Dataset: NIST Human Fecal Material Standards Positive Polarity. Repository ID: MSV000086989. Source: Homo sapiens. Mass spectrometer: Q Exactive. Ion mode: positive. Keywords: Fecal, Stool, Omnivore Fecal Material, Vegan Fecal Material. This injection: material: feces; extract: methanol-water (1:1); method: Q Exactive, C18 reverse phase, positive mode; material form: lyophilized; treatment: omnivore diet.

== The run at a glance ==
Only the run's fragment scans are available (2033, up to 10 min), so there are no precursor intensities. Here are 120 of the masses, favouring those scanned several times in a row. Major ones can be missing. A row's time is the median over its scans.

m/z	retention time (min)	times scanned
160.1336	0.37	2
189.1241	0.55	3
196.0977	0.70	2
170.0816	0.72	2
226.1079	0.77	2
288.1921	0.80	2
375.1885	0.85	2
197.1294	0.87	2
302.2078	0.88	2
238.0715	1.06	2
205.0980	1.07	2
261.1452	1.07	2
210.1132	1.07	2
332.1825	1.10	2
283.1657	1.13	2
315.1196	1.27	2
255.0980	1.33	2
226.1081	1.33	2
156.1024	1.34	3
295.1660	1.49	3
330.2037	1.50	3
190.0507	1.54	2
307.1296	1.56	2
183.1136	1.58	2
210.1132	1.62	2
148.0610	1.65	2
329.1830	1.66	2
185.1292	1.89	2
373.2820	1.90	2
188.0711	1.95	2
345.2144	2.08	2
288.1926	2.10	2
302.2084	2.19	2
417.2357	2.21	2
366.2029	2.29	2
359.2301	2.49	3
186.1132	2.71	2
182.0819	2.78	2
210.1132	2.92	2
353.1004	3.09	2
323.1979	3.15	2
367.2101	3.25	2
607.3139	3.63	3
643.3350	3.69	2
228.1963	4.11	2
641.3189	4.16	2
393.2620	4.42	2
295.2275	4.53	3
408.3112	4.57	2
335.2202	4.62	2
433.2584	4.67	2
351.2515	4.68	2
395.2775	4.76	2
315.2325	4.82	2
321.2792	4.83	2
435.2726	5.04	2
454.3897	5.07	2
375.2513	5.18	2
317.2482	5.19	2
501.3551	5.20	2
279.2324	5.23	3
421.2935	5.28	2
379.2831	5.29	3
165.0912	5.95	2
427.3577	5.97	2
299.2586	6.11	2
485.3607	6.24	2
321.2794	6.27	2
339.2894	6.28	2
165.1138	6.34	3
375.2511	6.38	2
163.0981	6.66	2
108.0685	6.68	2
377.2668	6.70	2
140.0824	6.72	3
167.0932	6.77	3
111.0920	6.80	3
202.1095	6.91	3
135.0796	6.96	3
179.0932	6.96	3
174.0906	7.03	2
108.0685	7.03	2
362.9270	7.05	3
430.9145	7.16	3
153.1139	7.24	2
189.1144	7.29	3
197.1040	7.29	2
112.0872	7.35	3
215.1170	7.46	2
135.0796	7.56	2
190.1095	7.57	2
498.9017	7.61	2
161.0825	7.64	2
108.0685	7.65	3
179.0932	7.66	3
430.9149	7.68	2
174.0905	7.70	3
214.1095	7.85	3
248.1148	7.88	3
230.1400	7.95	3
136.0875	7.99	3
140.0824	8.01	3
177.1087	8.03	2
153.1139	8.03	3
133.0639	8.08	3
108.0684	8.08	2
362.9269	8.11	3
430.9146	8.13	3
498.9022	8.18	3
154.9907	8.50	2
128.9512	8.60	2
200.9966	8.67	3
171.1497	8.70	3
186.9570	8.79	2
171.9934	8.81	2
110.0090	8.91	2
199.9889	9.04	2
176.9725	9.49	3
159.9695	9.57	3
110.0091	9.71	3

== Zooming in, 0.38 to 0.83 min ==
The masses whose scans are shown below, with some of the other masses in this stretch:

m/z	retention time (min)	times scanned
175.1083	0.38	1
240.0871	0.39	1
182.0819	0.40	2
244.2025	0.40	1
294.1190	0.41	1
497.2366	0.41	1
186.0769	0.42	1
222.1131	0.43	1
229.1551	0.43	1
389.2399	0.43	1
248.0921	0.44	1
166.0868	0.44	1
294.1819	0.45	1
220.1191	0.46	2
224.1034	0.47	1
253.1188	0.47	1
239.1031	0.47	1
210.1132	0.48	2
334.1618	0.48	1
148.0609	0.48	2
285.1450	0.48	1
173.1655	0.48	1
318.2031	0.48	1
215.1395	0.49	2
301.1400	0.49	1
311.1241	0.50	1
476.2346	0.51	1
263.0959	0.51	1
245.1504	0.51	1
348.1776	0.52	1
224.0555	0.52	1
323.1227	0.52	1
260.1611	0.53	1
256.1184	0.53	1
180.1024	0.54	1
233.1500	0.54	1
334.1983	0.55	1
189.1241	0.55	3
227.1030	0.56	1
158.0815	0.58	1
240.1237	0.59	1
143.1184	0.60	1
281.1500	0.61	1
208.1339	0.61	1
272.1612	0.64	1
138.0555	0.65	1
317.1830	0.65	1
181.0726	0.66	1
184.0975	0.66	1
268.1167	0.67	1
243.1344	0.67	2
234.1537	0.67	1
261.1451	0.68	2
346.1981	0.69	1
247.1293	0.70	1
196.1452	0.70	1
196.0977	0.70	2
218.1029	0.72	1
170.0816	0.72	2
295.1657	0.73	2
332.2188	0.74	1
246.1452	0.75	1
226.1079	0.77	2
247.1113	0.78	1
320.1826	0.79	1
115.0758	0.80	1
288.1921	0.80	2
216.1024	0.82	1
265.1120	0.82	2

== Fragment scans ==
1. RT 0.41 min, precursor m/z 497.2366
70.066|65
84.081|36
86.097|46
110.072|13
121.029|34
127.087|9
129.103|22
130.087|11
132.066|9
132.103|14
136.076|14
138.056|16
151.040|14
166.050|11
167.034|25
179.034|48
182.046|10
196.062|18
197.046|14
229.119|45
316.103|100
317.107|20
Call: Fragments with one fitting formula: 138.056 C7H8NO2+, 136.076 C8H10NO+, 132.103 C6H14NO2+, 132.066 C5H10NO3+, 130.087 C6H12NO2+, 129.103 C6H13N2O+, 127.087 C6H11N2O+, 110.072 C5H8N3+, 86.097 C5H12N+, 84.081 C5H10N+, 70.066 C4H8N+. Commonly read as 86.097 (leucine or isoleucine immonium), 84.081 (lysine or pipecolate immonium), 70.066 (proline immonium), though other structures fit. Formula candidates: C21H33N6O8+ 0.17. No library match.

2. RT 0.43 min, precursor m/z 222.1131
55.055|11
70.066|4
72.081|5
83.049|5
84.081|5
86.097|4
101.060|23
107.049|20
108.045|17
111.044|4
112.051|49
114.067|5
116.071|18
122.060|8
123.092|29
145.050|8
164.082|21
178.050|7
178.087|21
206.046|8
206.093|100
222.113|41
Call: Tentative composition C12H16NO3+.

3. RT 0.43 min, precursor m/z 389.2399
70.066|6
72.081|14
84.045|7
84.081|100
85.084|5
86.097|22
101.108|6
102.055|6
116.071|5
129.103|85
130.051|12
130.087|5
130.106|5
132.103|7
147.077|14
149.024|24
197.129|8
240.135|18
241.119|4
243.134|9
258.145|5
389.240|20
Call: C17H33N4O6+; most likely C17H32N4O6 as [M+H]+. No structure assigned. (p = 1.00).
Possible structures for C17H32N4O6 [M+H]+ (probability): Lys-Glu-Ile, CCC(C)C(NC(=O)C(CCC(=O)O)NC(=O)C(N)CCCCN)C(=O)O (0.08); Lys-Glu-Leu, CC(C)CC(NC(=O)C(CCC(=O)O)NC(=O)C(N)CCCCN)C(=O)O (0.08); other (0.84)
Peak assignments: 70.066 C4H8N+; 72.081 C4H10N+; 84.045 C4H6NO+; 84.081 C5H10N+; 86.097 C5H12N+; 101.108 C5H13N2+; 102.055 C4H8NO2+; 116.071 C5H10NO2+; 129.103 C6H13N2O+; 130.051 C5H8NO3+; 130.087 C6H12NO2+; 132.103 C6H14NO2+; 147.077 C5H11N2O3+; 149.024 C8H5O3+; 197.129 C10H17N2O2+; 240.135 C11H18N3O3+; 241.119 C11H17N2O4+; 243.134 C11H19N2O4+; 258.145 C11H20N3O4+; 389.240 C17H33N4O6+ precursor

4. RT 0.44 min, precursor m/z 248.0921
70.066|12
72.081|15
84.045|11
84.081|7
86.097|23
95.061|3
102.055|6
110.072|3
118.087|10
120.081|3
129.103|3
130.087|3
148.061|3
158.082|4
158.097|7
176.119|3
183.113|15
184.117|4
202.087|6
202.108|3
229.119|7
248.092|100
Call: Tentative composition C13H14NO4+.

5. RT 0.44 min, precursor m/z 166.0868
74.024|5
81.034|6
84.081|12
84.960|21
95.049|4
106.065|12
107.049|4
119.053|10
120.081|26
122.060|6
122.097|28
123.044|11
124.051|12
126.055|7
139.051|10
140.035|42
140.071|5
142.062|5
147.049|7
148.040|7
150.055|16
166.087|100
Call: The ion is C9H12NO2+. Possibly formed in the source. (p = 0.97).
Peak assignments: 74.024 C2H4NO2+ loss of C7H8; 81.034 C5H5O+ loss of C4H7NO; 84.081 C5H10N+ loss of C4H2O2; 95.049 C6H7O+ loss of C3H5NO; 106.065 C7H8N+ loss of C2H4O2; 107.049 C7H7O+ loss of C2H5NO; 120.081 C8H10N+ loss of CH2O2; 122.060 C7H8NO+ loss of C2H4O; 122.097 C8H12N+ loss of CO2; 123.044 C7H7O2+ loss of C2H5N; 124.051 C7H8O2+•; 126.055 C6H8NO2+ loss of C3H4; 140.071 C7H10NO2+ loss of C2H2; 150.055 C8H8NO2+ loss of CH4; 166.087 C9H12NO2+ precursor

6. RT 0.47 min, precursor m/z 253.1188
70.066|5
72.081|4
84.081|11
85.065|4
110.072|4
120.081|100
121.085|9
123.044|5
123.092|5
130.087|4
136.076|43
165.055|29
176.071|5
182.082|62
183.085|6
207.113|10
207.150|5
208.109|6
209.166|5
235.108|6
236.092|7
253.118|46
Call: Tentatively H-Beta-Ala-Tyr-OH, NCCC(=O)NC(Cc1ccc(O)cc1)C(=O)O or a related isomer (C12H16N2O4, [M+H]+). (p = 0.51). Likely class: Carboxylic acids and derivatives.
Peak assignments: 70.066 C4H8N+; 72.081 C4H10N+; 84.081 C5H10N+; 120.081 C8H10N+; 123.044 C7H7O2+; 123.092 C7H11N2+; 130.087 C6H12NO2+; 136.076 C8H10NO+; 165.055 C9H9O3+ loss of C3H8N2O; 176.071 C10H10NO2+ loss of C2H7NO2; 182.082 C9H12NO3+ loss of C3H5NO; 207.113 C11H15N2O2+ loss of CH2O2; 235.108 C12H15N2O3+ loss of H2O; 236.092 C12H14NO4+ loss of NH3; 253.118 C12H17N2O4+ precursor

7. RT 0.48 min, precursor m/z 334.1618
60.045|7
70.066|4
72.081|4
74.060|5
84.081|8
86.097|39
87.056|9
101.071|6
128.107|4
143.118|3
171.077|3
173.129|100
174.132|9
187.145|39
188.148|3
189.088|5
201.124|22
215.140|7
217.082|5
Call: C13H24N3O7+; most likely C13H23N3O7 as [M+H]+. No structure assigned. (p = 0.98). Likely class: Polypeptides.
Possible structures for C13H23N3O7 [M+H]+ (probability): Ser-Leu-Asp, CC(C)CC(NC(=O)C(N)CO)C(=O)NC(CC(=O)O)C(=O)O (0.11); Ser-Ile-Asp, CCC(C)C(NC(=O)C(N)CO)C(=O)NC(CC(=O)O)C(=O)O (0.03); other (0.86)
Peak assignments: 60.045 C2H6NO+; 70.066 C4H8N+; 74.060 C3H8NO+; 84.081 C5H10N+; 86.097 C5H12N+; 87.056 C3H7N2O+; 101.071 C4H9N2O+; 128.107 C7H14NO+; 173.129 C8H17N2O2+; 187.145 C9H19N2O2+; 189.088 C7H13N2O4+; 201.124 C9H17N2O3+; 215.140 C10H19N2O3+; 217.082 C8H13N2O5+

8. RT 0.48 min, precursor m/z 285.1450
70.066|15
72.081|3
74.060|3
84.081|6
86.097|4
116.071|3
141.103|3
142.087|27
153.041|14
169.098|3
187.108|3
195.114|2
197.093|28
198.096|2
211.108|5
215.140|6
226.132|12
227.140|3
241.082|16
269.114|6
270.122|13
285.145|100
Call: Likely Palythene, CC=CN=C1CC(O)(CO)CC(NCC(=O)O)=C1OC (C13H20N2O5, [M+H]+). (p = 0.72).
Possible structures for C13H20N2O5 [M+H]+ (probability): Palythene, CC=CN=C1CC(O)(CO)CC(NCC(=O)O)=C1OC (0.72); COC1=C(NCC(=O)O)CCCCCC1=NCC(=O)O (0.04); other (0.24)
Peak assignments: 70.066 C4H8N+; 72.081 C4H10N+; 74.060 C3H8NO+; 84.081 C5H10N+; 86.097 C5H12N+; 116.071 C5H10NO2+; 141.103 C7H13N2O+; 142.087 C7H12NO2+; 169.098 C8H13N2O2+; 187.108 C8H15N2O3+ loss of C5H6O2; 195.114 C10H15N2O2+ loss of C3H6O3; 197.093 C9H13N2O3+ loss of C4H8O2; 211.108 C10H15N2O3+ loss of C3H6O2; 215.140 C10H19N2O3+ loss of C3H2O2; 226.132 C11H18N2O3+•; 227.140 C11H19N2O3+ (*NC1=C(OC)C(=NC=CC)CC(O)(CO)C1); 241.082 C10H13N2O5+ loss of C3H8; 269.114 C12H17N2O5+ loss of CH4; 270.122 C12H18N2O5+•; 285.145 C13H21N2O5+ precursor

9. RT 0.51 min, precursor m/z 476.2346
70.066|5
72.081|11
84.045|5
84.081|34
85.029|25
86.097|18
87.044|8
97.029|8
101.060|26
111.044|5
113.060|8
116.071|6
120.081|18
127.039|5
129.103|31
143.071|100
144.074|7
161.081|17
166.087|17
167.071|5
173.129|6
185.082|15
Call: Tentative composition C18H38NO13+. (p = 0.81).
Peak assignments: 85.029 C4H5O2+; 87.044 C4H7O2+; 97.029 C5H5O2+; 101.060 C5H9O2+; 111.044 C6H7O2+; 113.060 C6H9O2+; 127.039 C6H7O3+; 143.071 C7H11O3+; 161.081 C7H13O4+; 166.087 C9H12NO2+; 167.071 C9H11O3+; 185.082 C9H13O4+

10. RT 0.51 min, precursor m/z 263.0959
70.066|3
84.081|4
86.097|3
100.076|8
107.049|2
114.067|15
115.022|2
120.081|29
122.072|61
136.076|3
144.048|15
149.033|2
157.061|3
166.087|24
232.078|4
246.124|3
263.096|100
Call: Fragments with one fitting formula: 136.076 C8H10NO+, 122.072 C6H8N3+, 120.081 C8H10N+, 84.081 C5H10N+, 70.066 C4H8N+. Commonly read as 120.081 (phenylalanine immonium), though other structures fit. No confident formula. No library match.

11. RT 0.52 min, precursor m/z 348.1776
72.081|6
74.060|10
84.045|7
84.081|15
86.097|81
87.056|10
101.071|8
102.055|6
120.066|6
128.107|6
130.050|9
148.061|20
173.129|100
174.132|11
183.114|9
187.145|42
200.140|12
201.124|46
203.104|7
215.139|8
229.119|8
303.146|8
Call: C14H26N3O7+; most likely C14H25N3O7 as [M+H]+. No structure assigned. (p = 0.97). Likely class: Polypeptides.
Possible structures for C14H25N3O7 [M+H]+ (probability): Leu-Ser-Glu, CC(C)CC(N)C(=O)NC(CO)C(=O)NC(CCC(=O)O)C(=O)O (0.17); other (0.83)
Peak assignments: 72.081 C4H10N+; 74.060 C3H8NO+; 84.045 C4H6NO+; 84.081 C5H10N+; 86.097 C5H12N+; 87.056 C3H7N2O+; 101.071 C4H9N2O+; 102.055 C4H8NO2+; 120.066 C4H10NO3+; 128.107 C7H14NO+; 130.050 C5H8NO3+; 148.061 C5H10NO4+; 173.129 C8H17N2O2+; 183.114 C9H15N2O2+; 187.145 C9H19N2O2+; 200.140 C9H18N3O2+; 201.124 C9H17N2O3+; 203.104 C8H15N2O4+; 215.139 C10H19N2O3+; 229.119 C10H17N2O4+

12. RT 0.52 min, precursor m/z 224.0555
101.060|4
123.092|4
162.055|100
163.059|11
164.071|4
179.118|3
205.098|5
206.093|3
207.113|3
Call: C10H10NO5+; most likely C10H9NO5 as [M+H]+. No structure assigned. (p = 0.82).
Possible structures for C10H9NO5 [M+H]+ (probability): 2,3-dihydro-3,5-dihydroxy-2-oxo-3-indoleacetic acid, O=C(O)CC1(O)C(=O)Nc2ccc(O)cc21 (0.10); other (0.90)
Peak assignments: 162.055 C9H8NO2+ loss of CH2O3

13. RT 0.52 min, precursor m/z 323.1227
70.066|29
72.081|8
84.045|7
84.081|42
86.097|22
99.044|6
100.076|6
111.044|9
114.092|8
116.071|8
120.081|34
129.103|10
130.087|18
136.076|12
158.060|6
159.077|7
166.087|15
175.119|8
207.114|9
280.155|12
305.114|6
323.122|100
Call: Neutral losses: H2O to 305.114. Fragments with one fitting formula: 159.077 C6H11N2O3+, 136.076 C8H10NO+, 130.087 C6H12NO2+, 129.103 C6H13N2O+, 120.081 C8H10N+, 116.071 C5H10NO2+, 114.092 C6H12NO+, 111.044 C6H7O2+, 100.076 C5H10NO+, 99.044 C5H7O2+, 86.097 C5H12N+, 84.081 C5H10N+, 84.045 C4H6NO+, 72.081 C4H10N+, 70.066 C4H8N+. Commonly read as 136.076 (tyrosine immonium), 120.081 (phenylalanine immonium), 86.097 (leucine or isoleucine immonium), though other structures fit. No confident formula. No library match.

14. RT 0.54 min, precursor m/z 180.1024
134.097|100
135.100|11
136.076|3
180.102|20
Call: Tentatively N-Methylphenylalanine, CNC(Cc1ccccc1)C(=O)O (C10H13NO2, [M+H]+). (p = 0.65). Likely class: Carboxylic acids and derivatives.
Possible structures for C10H13NO2 [M+H]+ (probability): N-Methylphenylalanine, CNC(Cc1ccccc1)C(=O)O (0.65); other (0.35)
Peak assignments: 134.097 C9H12N+ loss of CH2O2; 180.102 C10H14NO2+ precursor

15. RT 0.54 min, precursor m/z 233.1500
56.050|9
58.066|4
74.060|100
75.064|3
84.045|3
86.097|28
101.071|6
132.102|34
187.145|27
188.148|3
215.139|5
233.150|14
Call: C10H21N2O4+; most likely C10H20N2O4 as [M+H]+. No structure assigned. (p = 0.99). Likely class: Carboxylic acids and derivatives.
Peak assignments: 56.050 C3H6N+; 74.060 C3H8NO+; 86.097 C5H12N+; 101.071 C4H9N2O+; 132.102 C6H14NO2+; 187.145 C9H19N2O2+ loss of CH2O2; 215.139 C10H19N2O3+ loss of H2O; 233.150 C10H21N2O4+ precursor

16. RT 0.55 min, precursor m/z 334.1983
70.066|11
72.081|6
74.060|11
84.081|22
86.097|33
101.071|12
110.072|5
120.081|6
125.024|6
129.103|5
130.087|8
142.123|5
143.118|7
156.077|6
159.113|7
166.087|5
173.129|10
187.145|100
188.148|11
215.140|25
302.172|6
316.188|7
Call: Tentatively Leu-Thr-Thr, CC(C)CC(N)C(=O)NC(C(=O)NC(C(=O)O)C(C)O)C(C)O or a related isomer (C14H27N3O6, [M+H]+). (p = 0.51).
Possible structures for C14H27N3O6 [M+H]+ (probability): Leu-Thr-Thr, CC(C)CC(N)C(=O)NC(C(=O)NC(C(=O)O)C(C)O)C(C)O (0.28); Ile-Thr-Thr, CCC(C)C(N)C(=O)NC(C(=O)NC(C(=O)O)C(C)O)C(C)O (0.08); other (0.64)
Peak assignments: 70.066 C4H8N+; 72.081 C4H10N+; 74.060 C3H8NO+; 84.081 C5H10N+; 86.097 C5H12N+; 101.071 C4H9N2O+; 110.072 C5H8N3+; 120.081 C8H10N+; 125.024 C6H5O3+; 129.103 C6H13N2O+; 130.087 C6H12NO2+; 142.123 C8H16NO+; 143.118 C7H15N2O+; 156.077 C6H10N3O2+; 159.113 C7H15N2O2+; 166.087 C9H12NO2+; 173.129 C8H17N2O2+; 187.145 C9H19N2O2+; 215.140 C10H19N2O3+; 302.172 C13H24N3O5+ loss of CH4O; 316.188 C14H26N3O5+ loss of H2O

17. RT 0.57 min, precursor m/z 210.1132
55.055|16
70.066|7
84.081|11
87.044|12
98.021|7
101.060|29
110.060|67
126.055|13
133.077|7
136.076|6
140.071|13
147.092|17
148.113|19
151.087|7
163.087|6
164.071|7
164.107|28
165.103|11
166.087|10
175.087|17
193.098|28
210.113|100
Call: The ion is C11H16NO3+. A better scan would help confirm this. (p = 0.97).
Possible structures for C11H15NO3 [M+H]+ (probability): p-Lactophenetide, CCOc1ccc(NC(=O)C(C)O)cc1 (0.18); other (0.82)
Peak assignments: 55.055 C4H7+; 70.066 C4H8N+; 84.081 C5H10N+; 87.044 C4H7O2+; 101.060 C5H9O2+; 110.060 C6H8NO+; 126.055 C6H8NO2+ loss of C5H8O; 136.076 C8H10NO+ loss of C3H6O2; 140.071 C7H10NO2+ loss of C4H6O; 148.113 C10H14N+ loss of CH2O3; 164.071 C9H10NO2+ loss of C2H6O; 164.107 C10H14NO+ loss of CH2O2; 166.087 C9H12NO2+ loss of C2H4O; 210.113 C11H16NO3+ precursor

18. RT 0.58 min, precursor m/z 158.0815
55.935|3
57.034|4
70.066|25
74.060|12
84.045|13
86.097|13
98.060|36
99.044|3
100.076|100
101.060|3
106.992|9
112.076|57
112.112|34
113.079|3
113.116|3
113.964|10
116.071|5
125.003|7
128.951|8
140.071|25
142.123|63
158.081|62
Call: C7H12NO3+; most likely C7H11NO3 as [M+H]+. No structure assigned. (p = 0.86).
Possible structures for C7H11NO3 [M+H]+ (probability): N-acetylproline, CC(=O)N1CCCC1C(=O)O (0.19); other (0.81)
Peak assignments: 57.034 C3H5O+; 70.066 C4H8N+ loss of C3H4O3; 74.060 C3H8NO+ loss of C4H4O2; 84.045 C4H6NO+ loss of C3H6O2; 86.097 C5H12N+ loss of C2O3; 98.060 C5H8NO+ loss of C2H4O2; 100.076 C5H10NO+ loss of C2H2O2; 112.076 C6H10NO+ loss of CH2O2; 116.071 C5H10NO2+ loss of C2H2O; 140.071 C7H10NO2+ loss of H2O; 158.081 C7H12NO3+ precursor

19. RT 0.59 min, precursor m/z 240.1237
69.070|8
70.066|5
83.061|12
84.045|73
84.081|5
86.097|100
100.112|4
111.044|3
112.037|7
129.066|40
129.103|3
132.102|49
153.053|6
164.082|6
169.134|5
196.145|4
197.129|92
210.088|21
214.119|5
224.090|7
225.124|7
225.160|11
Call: Tentative composition C12H18NO4+. (p = 0.53).
Peak assignments: 69.070 C5H9+; 70.066 C4H8N+; 84.045 C4H6NO+; 84.081 C5H10N+; 86.097 C5H12N+; 100.112 C6H14N+; 132.102 C6H14NO2+

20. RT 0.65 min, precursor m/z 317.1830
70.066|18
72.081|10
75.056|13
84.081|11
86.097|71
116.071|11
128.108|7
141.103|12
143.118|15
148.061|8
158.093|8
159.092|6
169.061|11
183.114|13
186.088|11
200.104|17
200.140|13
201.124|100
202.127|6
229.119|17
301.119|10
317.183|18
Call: C13H25N4O5+; most likely C13H24N4O5 as [M+H]+. No structure assigned. (p = 0.96).
Peak assignments: 70.066 C4H8N+; 72.081 C4H10N+; 75.056 C2H7N2O+; 84.081 C5H10N+; 86.097 C5H12N+; 116.071 C5H10NO2+; 128.108 C7H14NO+; 141.103 C7H13N2O+; 143.118 C7H15N2O+; 148.061 C5H10NO4+; 158.093 C6H12N3O2+; 159.092 C10H11N2+; 169.061 C7H9N2O3+; 183.114 C9H15N2O2+; 186.088 C7H12N3O3+; 200.104 C8H14N3O3+; 200.140 C9H18N3O2+; 201.124 C9H17N2O3+; 229.119 C10H17N2O4+ loss of C3H8N2O; 317.183 C13H25N4O5+ precursor

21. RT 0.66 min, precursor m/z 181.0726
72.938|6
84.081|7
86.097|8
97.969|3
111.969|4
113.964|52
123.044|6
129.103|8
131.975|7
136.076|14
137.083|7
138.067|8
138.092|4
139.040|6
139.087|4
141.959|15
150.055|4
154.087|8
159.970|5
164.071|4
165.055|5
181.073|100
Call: The ion is C7H9N4O2+.

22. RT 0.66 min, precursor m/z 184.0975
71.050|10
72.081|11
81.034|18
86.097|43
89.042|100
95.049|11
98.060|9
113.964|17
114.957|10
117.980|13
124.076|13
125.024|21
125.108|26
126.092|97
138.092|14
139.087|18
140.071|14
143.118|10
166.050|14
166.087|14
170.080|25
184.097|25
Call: The ion is C9H14NO3+. A better scan would help confirm this. (p = 0.96).
Peak assignments: 71.050 C4H7O+; 72.081 C4H10N+; 81.034 C5H5O+; 86.097 C5H12N+ loss of C4H2O3; 95.049 C6H7O+ loss of C3H7NO2; 98.060 C5H8NO+ loss of C4H6O2; 124.076 C7H10NO+ loss of C2H4O2; 125.024 C6H5O3+ loss of C3H9N; 126.092 C7H12NO+ loss of C2H2O2; 138.092 C8H12NO+ loss of CH2O2; 140.071 C7H10NO2+ loss of C2H4O; 166.087 C9H12NO2+ loss of H2O; 184.097 C9H14NO3+ precursor

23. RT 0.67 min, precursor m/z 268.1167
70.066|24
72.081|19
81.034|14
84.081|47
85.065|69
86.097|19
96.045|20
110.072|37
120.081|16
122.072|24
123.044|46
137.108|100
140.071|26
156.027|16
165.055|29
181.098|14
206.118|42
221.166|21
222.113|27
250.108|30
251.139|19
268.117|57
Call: Fragments with one fitting formula: 140.071 C7H10NO2+, 137.108 C8H13N2+, 123.044 C7H7O2+, 122.072 C6H8N3+, 120.081 C8H10N+, 110.072 C5H8N3+, 96.045 C5H6NO+, 86.097 C5H12N+, 85.065 C5H9O+, 84.081 C5H10N+, 81.034 C5H5O+, 72.081 C4H10N+, 70.066 C4H8N+. Commonly read as 120.081 (phenylalanine immonium), 110.072 (histidine immonium), 86.097 (leucine or isoleucine immonium), though other structures fit. No confident formula. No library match.

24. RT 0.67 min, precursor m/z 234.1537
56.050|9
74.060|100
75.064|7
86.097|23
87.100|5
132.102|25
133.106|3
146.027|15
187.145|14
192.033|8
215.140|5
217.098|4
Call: Tentatively Ile-Thr, CCC(C)C(N)C(=O)NC(C(=O)O)C(C)O or a related isomer (C10H20N2O4, [M+H]+). (p = 0.50) Likely class: Carboxylic acids and derivatives. What was isolated is the M+1 isotope of that ion.

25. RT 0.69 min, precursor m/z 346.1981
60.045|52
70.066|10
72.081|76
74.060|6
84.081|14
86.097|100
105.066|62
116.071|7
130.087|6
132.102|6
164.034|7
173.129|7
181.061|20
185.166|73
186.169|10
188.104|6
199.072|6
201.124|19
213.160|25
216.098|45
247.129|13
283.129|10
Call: C15H28N3O6+; most likely C15H27N3O6 as [M+H]+. No structure assigned. (p = 0.98). Likely class: Polypeptides.
Possible structures for C15H27N3O6 [M+H]+ (probability): Val-Leu-Asp, CC(C)CC(NC(=O)C(N)C(C)C)C(=O)NC(CC(=O)O)C(=O)O (0.11); Val-Ile-Asp, CCC(C)C(NC(=O)C(N)C(C)C)C(=O)NC(CC(=O)O)C(=O)O (0.05); Leu-Val-Asp, CC(C)CC(N)C(=O)NC(C(=O)NC(CC(=O)O)C(=O)O)C(C)C (0.03); other (0.81)
Peak assignments: 60.045 C2H6NO+; 70.066 C4H8N+; 72.081 C4H10N+; 74.060 C3H8NO+; 84.081 C5H10N+; 86.097 C5H12N+; 105.066 C3H9N2O2+; 116.071 C5H10NO2+; 130.087 C6H12NO2+; 132.102 C6H14NO2+; 164.034 C8H6NO3+; 173.129 C8H17N2O2+; 181.061 C8H9N2O3+; 185.166 C10H21N2O+; 188.104 C7H14N3O3+; 199.072 C8H11N2O4+; 201.124 C9H17N2O3+; 213.160 C11H21N2O2+; 216.098 C8H14N3O4+; 247.129 C10H19N2O5+ loss of C5H9NO; 283.129 C13H19N2O5+

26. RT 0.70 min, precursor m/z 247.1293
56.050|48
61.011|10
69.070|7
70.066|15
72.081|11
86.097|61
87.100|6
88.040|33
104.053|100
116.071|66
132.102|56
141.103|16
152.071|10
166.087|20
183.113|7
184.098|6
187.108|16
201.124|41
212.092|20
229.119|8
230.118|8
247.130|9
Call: The ion is C10H19N2O5+. (p = 1.00). Likely class: Carboxylic acids and derivatives.
Peak assignments: 56.050 C3H6N+; 69.070 C5H9+; 70.066 C4H8N+; 72.081 C4H10N+; 86.097 C5H12N+; 88.040 C3H6NO2+; 116.071 C5H10NO2+; 132.102 C6H14NO2+; 141.103 C7H13N2O+; 152.071 C8H10NO2+; 166.087 C9H12NO2+; 183.113 C9H15N2O2+ loss of CH2O2 + H2O; 184.098 C9H14NO3+ loss of CH5NO2; 187.108 C8H15N2O3+ loss of C2H4O2; 201.124 C9H17N2O3+ loss of CH2O2; 212.092 C10H14NO4+ loss of H2O + NH3; 229.119 C10H17N2O4+ loss of H2O; 247.130 C10H19N2O5+ precursor

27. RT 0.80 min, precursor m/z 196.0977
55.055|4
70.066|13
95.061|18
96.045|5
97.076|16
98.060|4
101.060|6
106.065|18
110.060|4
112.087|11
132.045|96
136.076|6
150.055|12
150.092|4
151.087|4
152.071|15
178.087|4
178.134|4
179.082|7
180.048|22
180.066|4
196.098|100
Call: Tentative composition C10H14NO3+. (p = 0.86).
Peak assignments: 55.055 C4H7+; 70.066 C4H8N+; 96.045 C5H6NO+; 101.060 C5H9O2+ loss of C5H5NO; 106.065 C7H8N+ loss of C3H6O3; 132.045 C8H6NO+; 136.076 C8H10NO+ loss of C2H4O2; 150.055 C8H8NO2+ loss of C2H6O; 150.092 C9H12NO+ loss of CH2O2; 152.071 C8H10NO2+ loss of C2H4O; 180.066 C9H10NO3+ loss of CH4; 196.098 C10H14NO3+ precursor

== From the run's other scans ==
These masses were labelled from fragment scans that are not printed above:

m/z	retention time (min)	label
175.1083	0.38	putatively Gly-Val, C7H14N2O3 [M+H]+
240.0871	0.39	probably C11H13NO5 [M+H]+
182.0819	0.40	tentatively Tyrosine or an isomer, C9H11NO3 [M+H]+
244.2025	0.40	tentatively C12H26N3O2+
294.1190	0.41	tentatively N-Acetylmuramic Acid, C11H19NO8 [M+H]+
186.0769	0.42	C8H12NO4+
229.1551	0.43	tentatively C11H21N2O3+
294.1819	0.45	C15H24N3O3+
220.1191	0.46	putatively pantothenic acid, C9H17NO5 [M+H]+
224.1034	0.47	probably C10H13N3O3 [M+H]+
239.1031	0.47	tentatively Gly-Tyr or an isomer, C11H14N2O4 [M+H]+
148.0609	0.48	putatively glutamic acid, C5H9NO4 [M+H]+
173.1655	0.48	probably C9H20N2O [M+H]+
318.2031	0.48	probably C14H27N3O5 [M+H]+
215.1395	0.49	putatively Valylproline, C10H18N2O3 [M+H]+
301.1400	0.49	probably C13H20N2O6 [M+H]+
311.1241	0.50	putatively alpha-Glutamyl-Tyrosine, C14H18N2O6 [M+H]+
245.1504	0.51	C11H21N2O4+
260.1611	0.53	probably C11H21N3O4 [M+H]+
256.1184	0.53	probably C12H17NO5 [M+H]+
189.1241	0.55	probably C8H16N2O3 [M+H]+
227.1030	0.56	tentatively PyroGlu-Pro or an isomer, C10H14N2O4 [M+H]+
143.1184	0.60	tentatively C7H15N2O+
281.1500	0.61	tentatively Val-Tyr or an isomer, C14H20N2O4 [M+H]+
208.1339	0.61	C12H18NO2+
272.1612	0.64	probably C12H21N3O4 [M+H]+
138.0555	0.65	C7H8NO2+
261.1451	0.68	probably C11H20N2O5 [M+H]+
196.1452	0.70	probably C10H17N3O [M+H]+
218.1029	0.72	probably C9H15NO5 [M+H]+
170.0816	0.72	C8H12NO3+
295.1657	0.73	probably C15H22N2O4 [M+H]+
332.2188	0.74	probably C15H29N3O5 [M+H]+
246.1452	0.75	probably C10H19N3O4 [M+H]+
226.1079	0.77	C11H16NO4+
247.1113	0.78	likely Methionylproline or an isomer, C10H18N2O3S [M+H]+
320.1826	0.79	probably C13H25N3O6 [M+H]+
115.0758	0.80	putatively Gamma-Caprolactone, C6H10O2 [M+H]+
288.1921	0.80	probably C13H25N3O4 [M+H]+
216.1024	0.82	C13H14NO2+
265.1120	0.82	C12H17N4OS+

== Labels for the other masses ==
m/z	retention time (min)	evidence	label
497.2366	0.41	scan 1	not assigned
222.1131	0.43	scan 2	tentatively C12H16NO3+
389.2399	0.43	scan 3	probably C17H32N4O6 [M+H]+
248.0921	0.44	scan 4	tentatively C13H14NO4+
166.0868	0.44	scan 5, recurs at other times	C9H12NO2+ (perhaps background, or a peak's tail)
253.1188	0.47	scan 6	tentatively H-Beta-Ala-Tyr-OH or an isomer, C12H16N2O4 [M+H]+
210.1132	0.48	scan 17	probably C11H16NO3+
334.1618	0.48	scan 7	probably C13H23N3O7 [M+H]+
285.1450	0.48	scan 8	likely Palythene, C13H20N2O5 [M+H]+
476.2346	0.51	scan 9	tentatively C18H38NO13+
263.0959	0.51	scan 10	not assigned
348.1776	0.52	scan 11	probably C14H25N3O7 [M+H]+
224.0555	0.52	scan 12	probably C10H9NO5 [M+H]+
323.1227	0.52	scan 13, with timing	probably [M+Na]+ of the molecule that gives 301.1400 (C13H20N2O6)
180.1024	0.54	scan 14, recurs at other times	tentatively N-Methylphenylalanine, C10H13NO2 [M+H]+ (perhaps background, or a peak's tail)
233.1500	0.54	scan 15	probably C10H20N2O4 [M+H]+
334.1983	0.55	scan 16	tentatively Leu-Thr-Thr or an isomer, C14H27N3O6 [M+H]+
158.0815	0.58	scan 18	probably C7H11NO3 [M+H]+
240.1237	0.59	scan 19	tentatively C12H18NO4+
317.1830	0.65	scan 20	probably C13H24N4O5 [M+H]+
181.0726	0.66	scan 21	probably C7H9N4O2+
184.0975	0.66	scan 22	probably C9H14NO3+
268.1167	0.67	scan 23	not assigned
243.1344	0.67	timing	probably [M+H-H2O]+ of the molecule that gives 261.1451 (C11H20N2O5)
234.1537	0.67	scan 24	perhaps an isotope peak of C10H21N2O4+
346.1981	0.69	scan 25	probably C15H27N3O6 [M+H]+
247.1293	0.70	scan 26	C10H19N2O5+
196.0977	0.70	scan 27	tentatively C10H14NO3+

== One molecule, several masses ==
- At 0.49 min, 2 masses probably come from one molecule, C13H20N2O6: 301.1400 [M+H]+ and 323.1227 [M+Na]+.
- At 0.68 min, 2 masses probably come from one molecule, C11H20N2O5: 261.1451 [M+H]+ and 243.1344 [M+H-H2O]+.